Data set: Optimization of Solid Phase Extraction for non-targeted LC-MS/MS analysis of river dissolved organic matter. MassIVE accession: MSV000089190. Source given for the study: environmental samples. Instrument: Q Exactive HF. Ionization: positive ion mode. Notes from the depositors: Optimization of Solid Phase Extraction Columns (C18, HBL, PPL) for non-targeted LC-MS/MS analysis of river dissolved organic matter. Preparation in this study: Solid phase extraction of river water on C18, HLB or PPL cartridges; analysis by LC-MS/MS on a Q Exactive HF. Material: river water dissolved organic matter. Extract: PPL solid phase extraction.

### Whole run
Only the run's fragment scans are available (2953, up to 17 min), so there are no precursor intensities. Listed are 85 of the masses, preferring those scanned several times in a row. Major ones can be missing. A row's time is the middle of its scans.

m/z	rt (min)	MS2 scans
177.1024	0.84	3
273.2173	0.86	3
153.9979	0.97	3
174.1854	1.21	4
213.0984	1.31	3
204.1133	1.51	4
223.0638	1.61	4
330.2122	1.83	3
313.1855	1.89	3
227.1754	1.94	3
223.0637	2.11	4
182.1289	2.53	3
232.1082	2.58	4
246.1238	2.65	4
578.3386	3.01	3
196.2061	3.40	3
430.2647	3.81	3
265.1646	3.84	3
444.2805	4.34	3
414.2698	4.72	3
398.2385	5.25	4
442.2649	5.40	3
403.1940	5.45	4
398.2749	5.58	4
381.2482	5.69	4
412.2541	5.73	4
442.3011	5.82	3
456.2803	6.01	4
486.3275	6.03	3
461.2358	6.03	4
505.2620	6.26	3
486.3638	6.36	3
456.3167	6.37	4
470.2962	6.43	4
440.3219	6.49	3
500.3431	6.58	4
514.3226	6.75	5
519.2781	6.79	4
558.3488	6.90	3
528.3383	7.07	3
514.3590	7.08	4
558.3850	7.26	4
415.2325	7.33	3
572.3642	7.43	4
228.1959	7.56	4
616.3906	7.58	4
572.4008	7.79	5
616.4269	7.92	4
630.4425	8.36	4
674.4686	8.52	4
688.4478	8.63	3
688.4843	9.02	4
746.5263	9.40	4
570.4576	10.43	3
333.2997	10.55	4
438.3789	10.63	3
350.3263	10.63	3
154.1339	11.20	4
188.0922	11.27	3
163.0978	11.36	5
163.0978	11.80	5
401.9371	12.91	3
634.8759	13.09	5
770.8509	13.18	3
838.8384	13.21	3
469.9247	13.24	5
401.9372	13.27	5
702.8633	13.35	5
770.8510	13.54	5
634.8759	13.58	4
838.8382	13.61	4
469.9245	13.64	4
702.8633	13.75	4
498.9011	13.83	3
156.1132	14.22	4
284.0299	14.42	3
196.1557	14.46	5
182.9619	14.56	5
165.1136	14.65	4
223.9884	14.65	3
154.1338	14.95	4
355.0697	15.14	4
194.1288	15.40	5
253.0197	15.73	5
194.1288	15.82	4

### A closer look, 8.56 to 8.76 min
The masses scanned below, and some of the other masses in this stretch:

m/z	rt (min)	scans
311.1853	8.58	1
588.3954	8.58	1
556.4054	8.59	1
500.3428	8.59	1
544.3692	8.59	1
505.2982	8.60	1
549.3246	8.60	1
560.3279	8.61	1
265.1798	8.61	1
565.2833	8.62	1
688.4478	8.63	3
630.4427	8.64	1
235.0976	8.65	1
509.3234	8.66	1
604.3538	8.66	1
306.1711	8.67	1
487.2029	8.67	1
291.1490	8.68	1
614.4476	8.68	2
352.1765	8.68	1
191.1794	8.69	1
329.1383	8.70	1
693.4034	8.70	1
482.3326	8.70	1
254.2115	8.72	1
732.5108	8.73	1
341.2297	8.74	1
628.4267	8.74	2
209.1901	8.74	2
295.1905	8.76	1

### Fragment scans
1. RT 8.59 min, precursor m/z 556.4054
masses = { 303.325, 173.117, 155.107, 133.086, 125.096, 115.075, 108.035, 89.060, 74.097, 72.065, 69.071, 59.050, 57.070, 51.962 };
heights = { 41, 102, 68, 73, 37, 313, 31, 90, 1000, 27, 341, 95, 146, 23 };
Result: Fragments with one fitting formula: 173.117 C9H17O3+, 155.107 C9H15O2+, 133.086 C6H13O3+, 115.075 C6H11O2+, 89.060 C4H9O2+.

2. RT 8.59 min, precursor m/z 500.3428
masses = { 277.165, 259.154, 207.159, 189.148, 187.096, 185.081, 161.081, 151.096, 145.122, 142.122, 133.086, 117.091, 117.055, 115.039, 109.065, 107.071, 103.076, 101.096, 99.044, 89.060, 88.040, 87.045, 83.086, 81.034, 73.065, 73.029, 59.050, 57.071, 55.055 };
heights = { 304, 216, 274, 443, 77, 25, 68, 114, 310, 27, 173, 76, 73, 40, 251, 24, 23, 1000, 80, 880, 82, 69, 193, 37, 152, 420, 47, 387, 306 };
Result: Ion C23H50NO10+, likely [M+NH4]+ of C23H46O10; structure open. Confidence 0.81.
Annotated peaks: 55.055: C4H7+; 57.071: C4H9+; 59.050: C3H7O+; 73.029: C3H5O2+; 73.065: C4H9O+; 83.086: C6H11+; 87.045: C4H7O2+; 89.060: C4H9O2+; 99.044: C5H7O2+; 101.096: C6H13O+; 109.065: C7H9O+; 115.039: C5H7O3+; 117.055: C5H9O3+; 117.091: C6H13O2+; 133.086: C6H13O3+; 145.122: C8H17O2+; 151.096: C6H15O4+; 161.081: C7H13O4+; 187.096: C9H15O4+; 189.148: C10H21O3+; 207.159: C10H23O4+; 259.154: C13H23O5+

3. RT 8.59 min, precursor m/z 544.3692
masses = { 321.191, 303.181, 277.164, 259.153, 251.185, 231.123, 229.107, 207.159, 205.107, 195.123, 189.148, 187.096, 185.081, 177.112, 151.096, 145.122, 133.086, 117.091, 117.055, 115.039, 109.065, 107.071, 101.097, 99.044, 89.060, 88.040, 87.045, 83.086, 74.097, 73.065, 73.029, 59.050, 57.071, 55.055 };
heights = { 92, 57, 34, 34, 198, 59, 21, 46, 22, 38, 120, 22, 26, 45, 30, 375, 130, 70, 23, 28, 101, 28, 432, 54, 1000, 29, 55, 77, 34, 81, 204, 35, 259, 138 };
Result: Ion C25H54NO11+, likely [M+NH4]+ of C25H50O11; structure open. Confidence 0.81.
Annotated peaks: 55.055: C4H7+; 57.071: C4H9+; 73.029: C3H5O2+; 73.065: C4H9O+; 83.086: C6H11+; 87.045: C4H7O2+; 89.060: C4H9O2+; 99.044: C5H7O2+; 101.097: C6H13O+; 109.065: C7H9O+; 117.091: C6H13O2+; 133.086: C6H13O3+; 145.122: C8H17O2+; 177.112: C8H17O4+; 189.148: C10H21O3+; 207.159: C10H23O4+; 231.123: C11H19O5+; 251.185: C12H27O5+

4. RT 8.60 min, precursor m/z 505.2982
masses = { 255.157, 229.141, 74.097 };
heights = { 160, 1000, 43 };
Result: Comes out with scan 2, and the two masses fit one molecule, C23H46O10, as [M+NH4]+ there and [M+Na]+ here. That would make the ion C23H46NaO10+.
Annotated peaks: 229.141: C10H22NaO4+; 255.157: C12H24NaO4+

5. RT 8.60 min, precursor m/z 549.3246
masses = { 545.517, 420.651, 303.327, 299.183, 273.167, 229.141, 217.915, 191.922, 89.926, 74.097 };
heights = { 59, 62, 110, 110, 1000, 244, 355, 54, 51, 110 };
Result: Appears at about the same time as scan 3, and the two masses fit one molecule, C25H50O11, as [M+NH4]+ there and [M+Na]+ here. The ion is then C25H50NaO11+.
Annotated peaks: 229.141: C10H22NaO4+; 273.167: C12H26NaO5+; 299.183: C14H28NaO5+

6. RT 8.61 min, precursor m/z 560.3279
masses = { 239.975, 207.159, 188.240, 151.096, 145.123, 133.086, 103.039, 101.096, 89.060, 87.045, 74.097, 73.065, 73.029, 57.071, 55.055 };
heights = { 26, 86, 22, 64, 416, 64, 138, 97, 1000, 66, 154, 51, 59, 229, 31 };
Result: Ion C24H50NO13+, likely [M+NH4]+ of C24H46O13; structure open. Confidence 0.83.
Annotated peaks: 57.071: C4H9+; 73.029: C3H5O2+; 73.065: C4H9O+; 87.045: C4H7O2+; 89.060: C4H9O2+; 101.096: C6H13O+; 103.039: C4H7O3+; 133.086: C6H13O3+; 145.123: C8H17O2+; 151.096: C6H15O4+; 207.159: C10H23O4+

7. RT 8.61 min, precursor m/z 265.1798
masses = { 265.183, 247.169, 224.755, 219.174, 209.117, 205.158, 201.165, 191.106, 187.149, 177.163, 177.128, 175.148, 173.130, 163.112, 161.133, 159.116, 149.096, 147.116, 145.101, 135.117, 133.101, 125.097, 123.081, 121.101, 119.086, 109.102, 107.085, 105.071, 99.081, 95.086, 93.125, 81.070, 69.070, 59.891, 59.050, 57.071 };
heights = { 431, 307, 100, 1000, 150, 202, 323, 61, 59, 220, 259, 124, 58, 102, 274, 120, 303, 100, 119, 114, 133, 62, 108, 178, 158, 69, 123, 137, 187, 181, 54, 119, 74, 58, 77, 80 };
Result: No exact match. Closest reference: Terrecyclic Acid, C=C1C(=O)CC2C3CCC(C(=O)O)C12CC3(C)C ([M+H]+ 249.1485), shifted by +16.0313 (+CH4). Formula C16H24O3, [M+H]+. The formula is firmer than the structure.
Annotated peaks: 95.086: C7H11+; 105.071: C8H9+; 107.085: C8H11+; 119.086: C9H11+; 121.101: C9H13+; 123.081: C8H11O+; 125.097: C8H13O+; 133.101: C10H13+; 135.117: C10H15+; 145.101: C11H13+; 147.116: C11H15+; 149.096: C10H13O+; 161.133: C12H17+; 163.112: C11H15O+; 175.148: C13H19+ (loss of C3H6O3); 177.128: C12H17O+ (loss of C4H8O2); 177.163: C13H21+ (loss of C3H4O3); 187.149: C14H19+ (loss of C2H6O3); 201.165: C15H21+ (loss of CH2O2 + H2O); 205.158: C14H21O+ (loss of C2H4O2); 209.117: C12H17O3+ (loss of C4H8); 219.174: C15H23O+ (loss of CH2O2); 247.169: C16H23O2+ (loss of H2O); 265.183: precursor

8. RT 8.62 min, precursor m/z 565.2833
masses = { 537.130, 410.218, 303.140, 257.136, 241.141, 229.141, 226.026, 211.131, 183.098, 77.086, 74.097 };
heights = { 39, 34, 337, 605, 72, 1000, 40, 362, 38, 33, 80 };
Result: Elutes with scan 6, and the two masses fit one molecule, C24H46O13, as [M+NH4]+ there and [M+Na]+ here. The ion is then C24H46NaO13+.
Annotated peaks: 211.131: C10H20NaO3+; 229.141: C10H22NaO4+; 241.141: C11H22NaO4+; 257.136: C11H22NaO5+

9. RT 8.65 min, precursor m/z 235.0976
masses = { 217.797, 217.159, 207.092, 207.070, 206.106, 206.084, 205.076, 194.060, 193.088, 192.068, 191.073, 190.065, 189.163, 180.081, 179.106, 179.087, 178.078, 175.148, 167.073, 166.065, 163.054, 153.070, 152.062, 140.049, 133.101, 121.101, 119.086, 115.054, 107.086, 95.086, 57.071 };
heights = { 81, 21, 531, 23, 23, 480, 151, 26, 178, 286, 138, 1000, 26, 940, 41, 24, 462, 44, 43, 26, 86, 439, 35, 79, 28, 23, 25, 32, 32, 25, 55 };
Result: Ion C14H11N4+, likely [M+H]+ of C14H10N4; structure open.

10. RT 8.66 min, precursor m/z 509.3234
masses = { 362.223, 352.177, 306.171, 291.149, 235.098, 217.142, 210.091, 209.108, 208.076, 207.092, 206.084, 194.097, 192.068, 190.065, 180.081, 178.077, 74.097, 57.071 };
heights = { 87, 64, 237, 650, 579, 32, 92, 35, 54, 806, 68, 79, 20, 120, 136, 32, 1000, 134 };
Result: Tentatively CCCCC(=O)N(Cc1ccc(-c2ccccc2-c2nn[nH]n2)cc1)C(C(=O)OC(C)(C)C)C(C)C or a related isomer (C28H37N5O3, [M+NH4]+). Confidence 0.52. Likely class: Carboxylic acids and derivatives.
Structure candidates for C28H37N5O3 [M+NH4]+, most likely first: CCCCC(=O)N(Cc1ccc(-c2ccccc2-c2nn[nH]n2)cc1)C(C(=O)OC(C)(C)C)C(C)C: 41%; CC(C)CC(=O)N(Cc1ccc(-c2ccccc2-c2nn[nH]n2)cc1)C(C(=O)OC(C)(C)C)C(C)C (in silico): 6%; something else: 53%
Annotated peaks: 57.071: C4H9+; 74.097: C4H12N+; 180.081: C13H10N+; 190.065: C14H8N+; 194.097: C14H12N+; 207.092: C14H11N2+; 208.076: C14H10NO+; 210.091: C14H12NO+; 235.098: C14H11N4+; 291.149: C19H19N2O+; 306.171: C18H20N5+; 352.177: C19H22N5O2+; 362.223: C23H28N3O+

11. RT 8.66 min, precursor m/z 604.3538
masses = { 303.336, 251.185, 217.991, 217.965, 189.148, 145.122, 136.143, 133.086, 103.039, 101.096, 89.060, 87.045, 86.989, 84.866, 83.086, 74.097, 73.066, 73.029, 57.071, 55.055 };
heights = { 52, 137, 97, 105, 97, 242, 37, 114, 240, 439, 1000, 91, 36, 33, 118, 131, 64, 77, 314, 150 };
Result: Ion C26H54NO14+, likely [M+NH4]+ of C26H50O14; structure open. Confidence 0.87.
Annotated peaks: 55.055: C4H7+; 57.071: C4H9+; 73.029: C3H5O2+; 73.066: C4H9O+; 83.086: C6H11+; 87.045: C4H7O2+; 89.060: C4H9O2+; 101.096: C6H13O+; 103.039: C4H7O3+; 133.086: C6H13O3+; 145.122: C8H17O2+; 189.148: C10H21O3+; 251.185: C12H27O5+

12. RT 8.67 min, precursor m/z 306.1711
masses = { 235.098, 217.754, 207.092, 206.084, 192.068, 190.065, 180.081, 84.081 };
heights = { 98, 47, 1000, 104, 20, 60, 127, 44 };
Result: Ion C18H20N5+, likely [M+H]+ of C18H19N5; structure open. Confidence 0.87.
Annotated peaks: 84.081: C5H10N+; 180.081: C13H10N+; 190.065: C14H8N+; 206.084: C14H10N2+•; 207.092: C14H11N2+ (loss of C4H9N3); 235.098: C14H11N4+ (loss of C4H9N)

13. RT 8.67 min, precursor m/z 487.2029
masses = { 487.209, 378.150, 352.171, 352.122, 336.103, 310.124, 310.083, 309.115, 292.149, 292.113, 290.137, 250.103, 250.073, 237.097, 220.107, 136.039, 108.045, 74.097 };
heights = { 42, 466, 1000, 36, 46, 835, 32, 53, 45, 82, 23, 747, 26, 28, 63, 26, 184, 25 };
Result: Ion C29H28FN2O4+, likely [M+H]+ of C29H27FN2O4; structure open. Confidence 0.94.
Structure candidates for C29H27FN2O4 [M+H]+, most likely first: CC(C)c1c(C(=O)Nc2ccc(O)cc2)c(-c2ccccc2)c(-c2ccc(F)cc2)n1CCC(=O)O (in silico): 22%; something else: 78%
Annotated peaks: 250.103: C17H13FN+; 292.149: C20H19FN+; 336.103: C20H15FNO3+; 487.209: precursor

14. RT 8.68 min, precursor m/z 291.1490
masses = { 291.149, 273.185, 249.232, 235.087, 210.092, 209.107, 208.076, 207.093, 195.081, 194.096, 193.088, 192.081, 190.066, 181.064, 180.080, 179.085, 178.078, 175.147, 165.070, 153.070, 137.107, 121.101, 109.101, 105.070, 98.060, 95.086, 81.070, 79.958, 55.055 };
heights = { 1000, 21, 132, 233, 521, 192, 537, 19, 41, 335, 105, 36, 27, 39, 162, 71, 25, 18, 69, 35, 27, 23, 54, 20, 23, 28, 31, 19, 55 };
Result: Precursor loses C4H8 to 235.087. Fragments with one fitting formula: 137.107 C8H13N2+, 109.101 C8H13+, 95.086 C7H11+, 81.070 C6H9+, 55.055 C4H7+. Formula candidates: C19H19N2O+, score 0.46.

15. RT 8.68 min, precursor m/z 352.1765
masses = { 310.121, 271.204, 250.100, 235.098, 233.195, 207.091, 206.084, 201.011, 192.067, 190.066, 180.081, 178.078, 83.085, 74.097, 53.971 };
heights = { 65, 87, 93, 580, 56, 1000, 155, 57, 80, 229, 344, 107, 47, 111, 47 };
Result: Tentatively CC(C)C(NCc1ccc(-c2ccccc2-c2nn[nH]n2)cc1)C(=O)O (C19H21N5O2, [M+H]+). Confidence 0.52.
Structure candidates for C19H21N5O2 [M+H]+, most likely first: CC(C)C(NCc1ccc(-c2ccccc2-c2nn[nH]n2)cc1)C(=O)O: 52%; something else: 48%
Annotated peaks: 74.097: C4H12N+; 83.085: C6H11+; 178.078: C14H10+•; 180.081: C13H10N+; 190.066: C14H8N+; 206.084: C14H10N2+•; 207.091: C14H11N2+; 235.098: C14H11N4+

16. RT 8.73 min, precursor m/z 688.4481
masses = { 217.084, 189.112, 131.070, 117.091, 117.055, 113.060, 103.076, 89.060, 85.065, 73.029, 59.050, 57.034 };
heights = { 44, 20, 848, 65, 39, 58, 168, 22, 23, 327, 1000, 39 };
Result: Ion C32H66NO14+, likely [M+NH4]+ of C32H62O14; structure open. Confidence 0.89. Likely class: Carboxylic acids and derivatives.
Annotated peaks: 59.050: C3H7O+; 73.029: C3H5O2+; 103.076: C5H11O2+; 113.060: C6H9O2+; 117.091: C6H13O2+; 131.070: C6H11O3+

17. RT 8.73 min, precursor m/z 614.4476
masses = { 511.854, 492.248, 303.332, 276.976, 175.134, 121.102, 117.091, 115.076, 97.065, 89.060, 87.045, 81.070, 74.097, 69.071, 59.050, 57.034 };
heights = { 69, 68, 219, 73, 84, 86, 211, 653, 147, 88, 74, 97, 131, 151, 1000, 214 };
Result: Ion C30H64NO11+, likely [M+NH4]+ of C30H60O11; structure open. Confidence 0.91. Likely class: Organooxygen compounds.
Structure candidates for C30H60O11 [M+NH4]+, most likely first: CC(O)COC(C)COC(C)COC(C)COC(C)COC(C)COC(C)COC(C)COC(C)COCC1CO1 (in silico): 16%; CC(CO)OCC(C)OCC(C)OCC(C)OCC(C)OCC(C)OCC(C)OCC(C)OCC(C)OCC1CO1 (in silico): 6%; something else: 78%
Annotated peaks: 57.034: C3H5O+; 59.050: C3H7O+; 69.071: C5H9+; 81.070: C6H9+; 87.045: C4H7O2+; 89.060: C4H9O2+; 97.065: C6H9O+; 115.076: C6H11O2+; 117.091: C6H13O2+; 121.102: C9H13+; 175.134: C9H19O3+

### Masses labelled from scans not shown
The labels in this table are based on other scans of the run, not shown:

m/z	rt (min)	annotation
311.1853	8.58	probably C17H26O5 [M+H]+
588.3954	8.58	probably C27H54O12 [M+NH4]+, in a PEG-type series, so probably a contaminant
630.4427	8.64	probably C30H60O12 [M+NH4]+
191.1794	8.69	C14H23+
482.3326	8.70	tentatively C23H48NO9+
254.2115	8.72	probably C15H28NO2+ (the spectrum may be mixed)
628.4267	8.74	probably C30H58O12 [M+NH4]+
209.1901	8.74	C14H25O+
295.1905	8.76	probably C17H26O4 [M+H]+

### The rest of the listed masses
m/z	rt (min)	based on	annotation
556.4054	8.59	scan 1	unknown
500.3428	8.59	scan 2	probably C23H46O10 [M+NH4]+, in a PEG-type series, so probably a contaminant
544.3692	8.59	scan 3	probably C25H50O11 [M+NH4]+, in a PEG-type series, so probably a contaminant
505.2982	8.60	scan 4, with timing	probably [M+Na]+ of the molecule that gives 500.3428 (C23H46O10), in a PEG-type series, so probably a contaminant
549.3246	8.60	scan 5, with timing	probably [M+Na]+ of the molecule that gives 544.3692 (C25H50O11), in a PEG-type series, so probably a contaminant
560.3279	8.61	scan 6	probably C24H46O13 [M+NH4]+
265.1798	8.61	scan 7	probably C16H24O3 [M+H]+
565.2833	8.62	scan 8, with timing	probably [M+Na]+ of the molecule that gives 560.3279 (C24H46O13)
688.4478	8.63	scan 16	probably C32H62O14 [M+NH4]+
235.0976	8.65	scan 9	probably C14H10N4 [M+H]+
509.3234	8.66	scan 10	tentatively CCCCC(=O)N(Cc1ccc(-c2ccccc2-c2nn[nH]n2)cc1)C(C(=O)OC(C)(C)C)C(C)C or an isomer, C28H37N5O3 [M+NH4]+
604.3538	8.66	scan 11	probably C26H50O14 [M+NH4]+
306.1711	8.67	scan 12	probably C18H19N5 [M+H]+
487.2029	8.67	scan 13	probably C29H27FN2O4 [M+H]+
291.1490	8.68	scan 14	unknown
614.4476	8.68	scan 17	probably C30H60O11 [M+NH4]+
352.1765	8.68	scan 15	tentatively CC(C)C(NCc1ccc(-c2ccccc2-c2nn[nH]n2)cc1)C(=O)O, C19H21N5O2 [M+H]+
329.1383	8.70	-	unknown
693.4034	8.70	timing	probably [M+Na]+ of the molecule that gives 688.4478 (C32H62O14)
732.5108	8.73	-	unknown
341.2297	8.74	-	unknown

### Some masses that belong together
- At 8.59 min, 2 masses probably come from one molecule, C23H46O10, in a PEG-type series, so probably a contaminant: 500.3428 [M+NH4]+ and 505.2982 [M+Na]+.
- At 8.59 min, 2 masses probably come from one molecule, C25H50O11, in a PEG-type series, so probably a contaminant: 544.3692 [M+NH4]+ and 549.3246 [M+Na]+.
- At 8.61 min, 2 masses probably come from one molecule, C24H46O13: 560.3279 [M+NH4]+ and 565.2833 [M+Na]+.
- At 8.63 min, 2 masses probably come from one molecule, C32H62O14: 688.4478 [M+NH4]+ and 693.4034 [M+Na]+.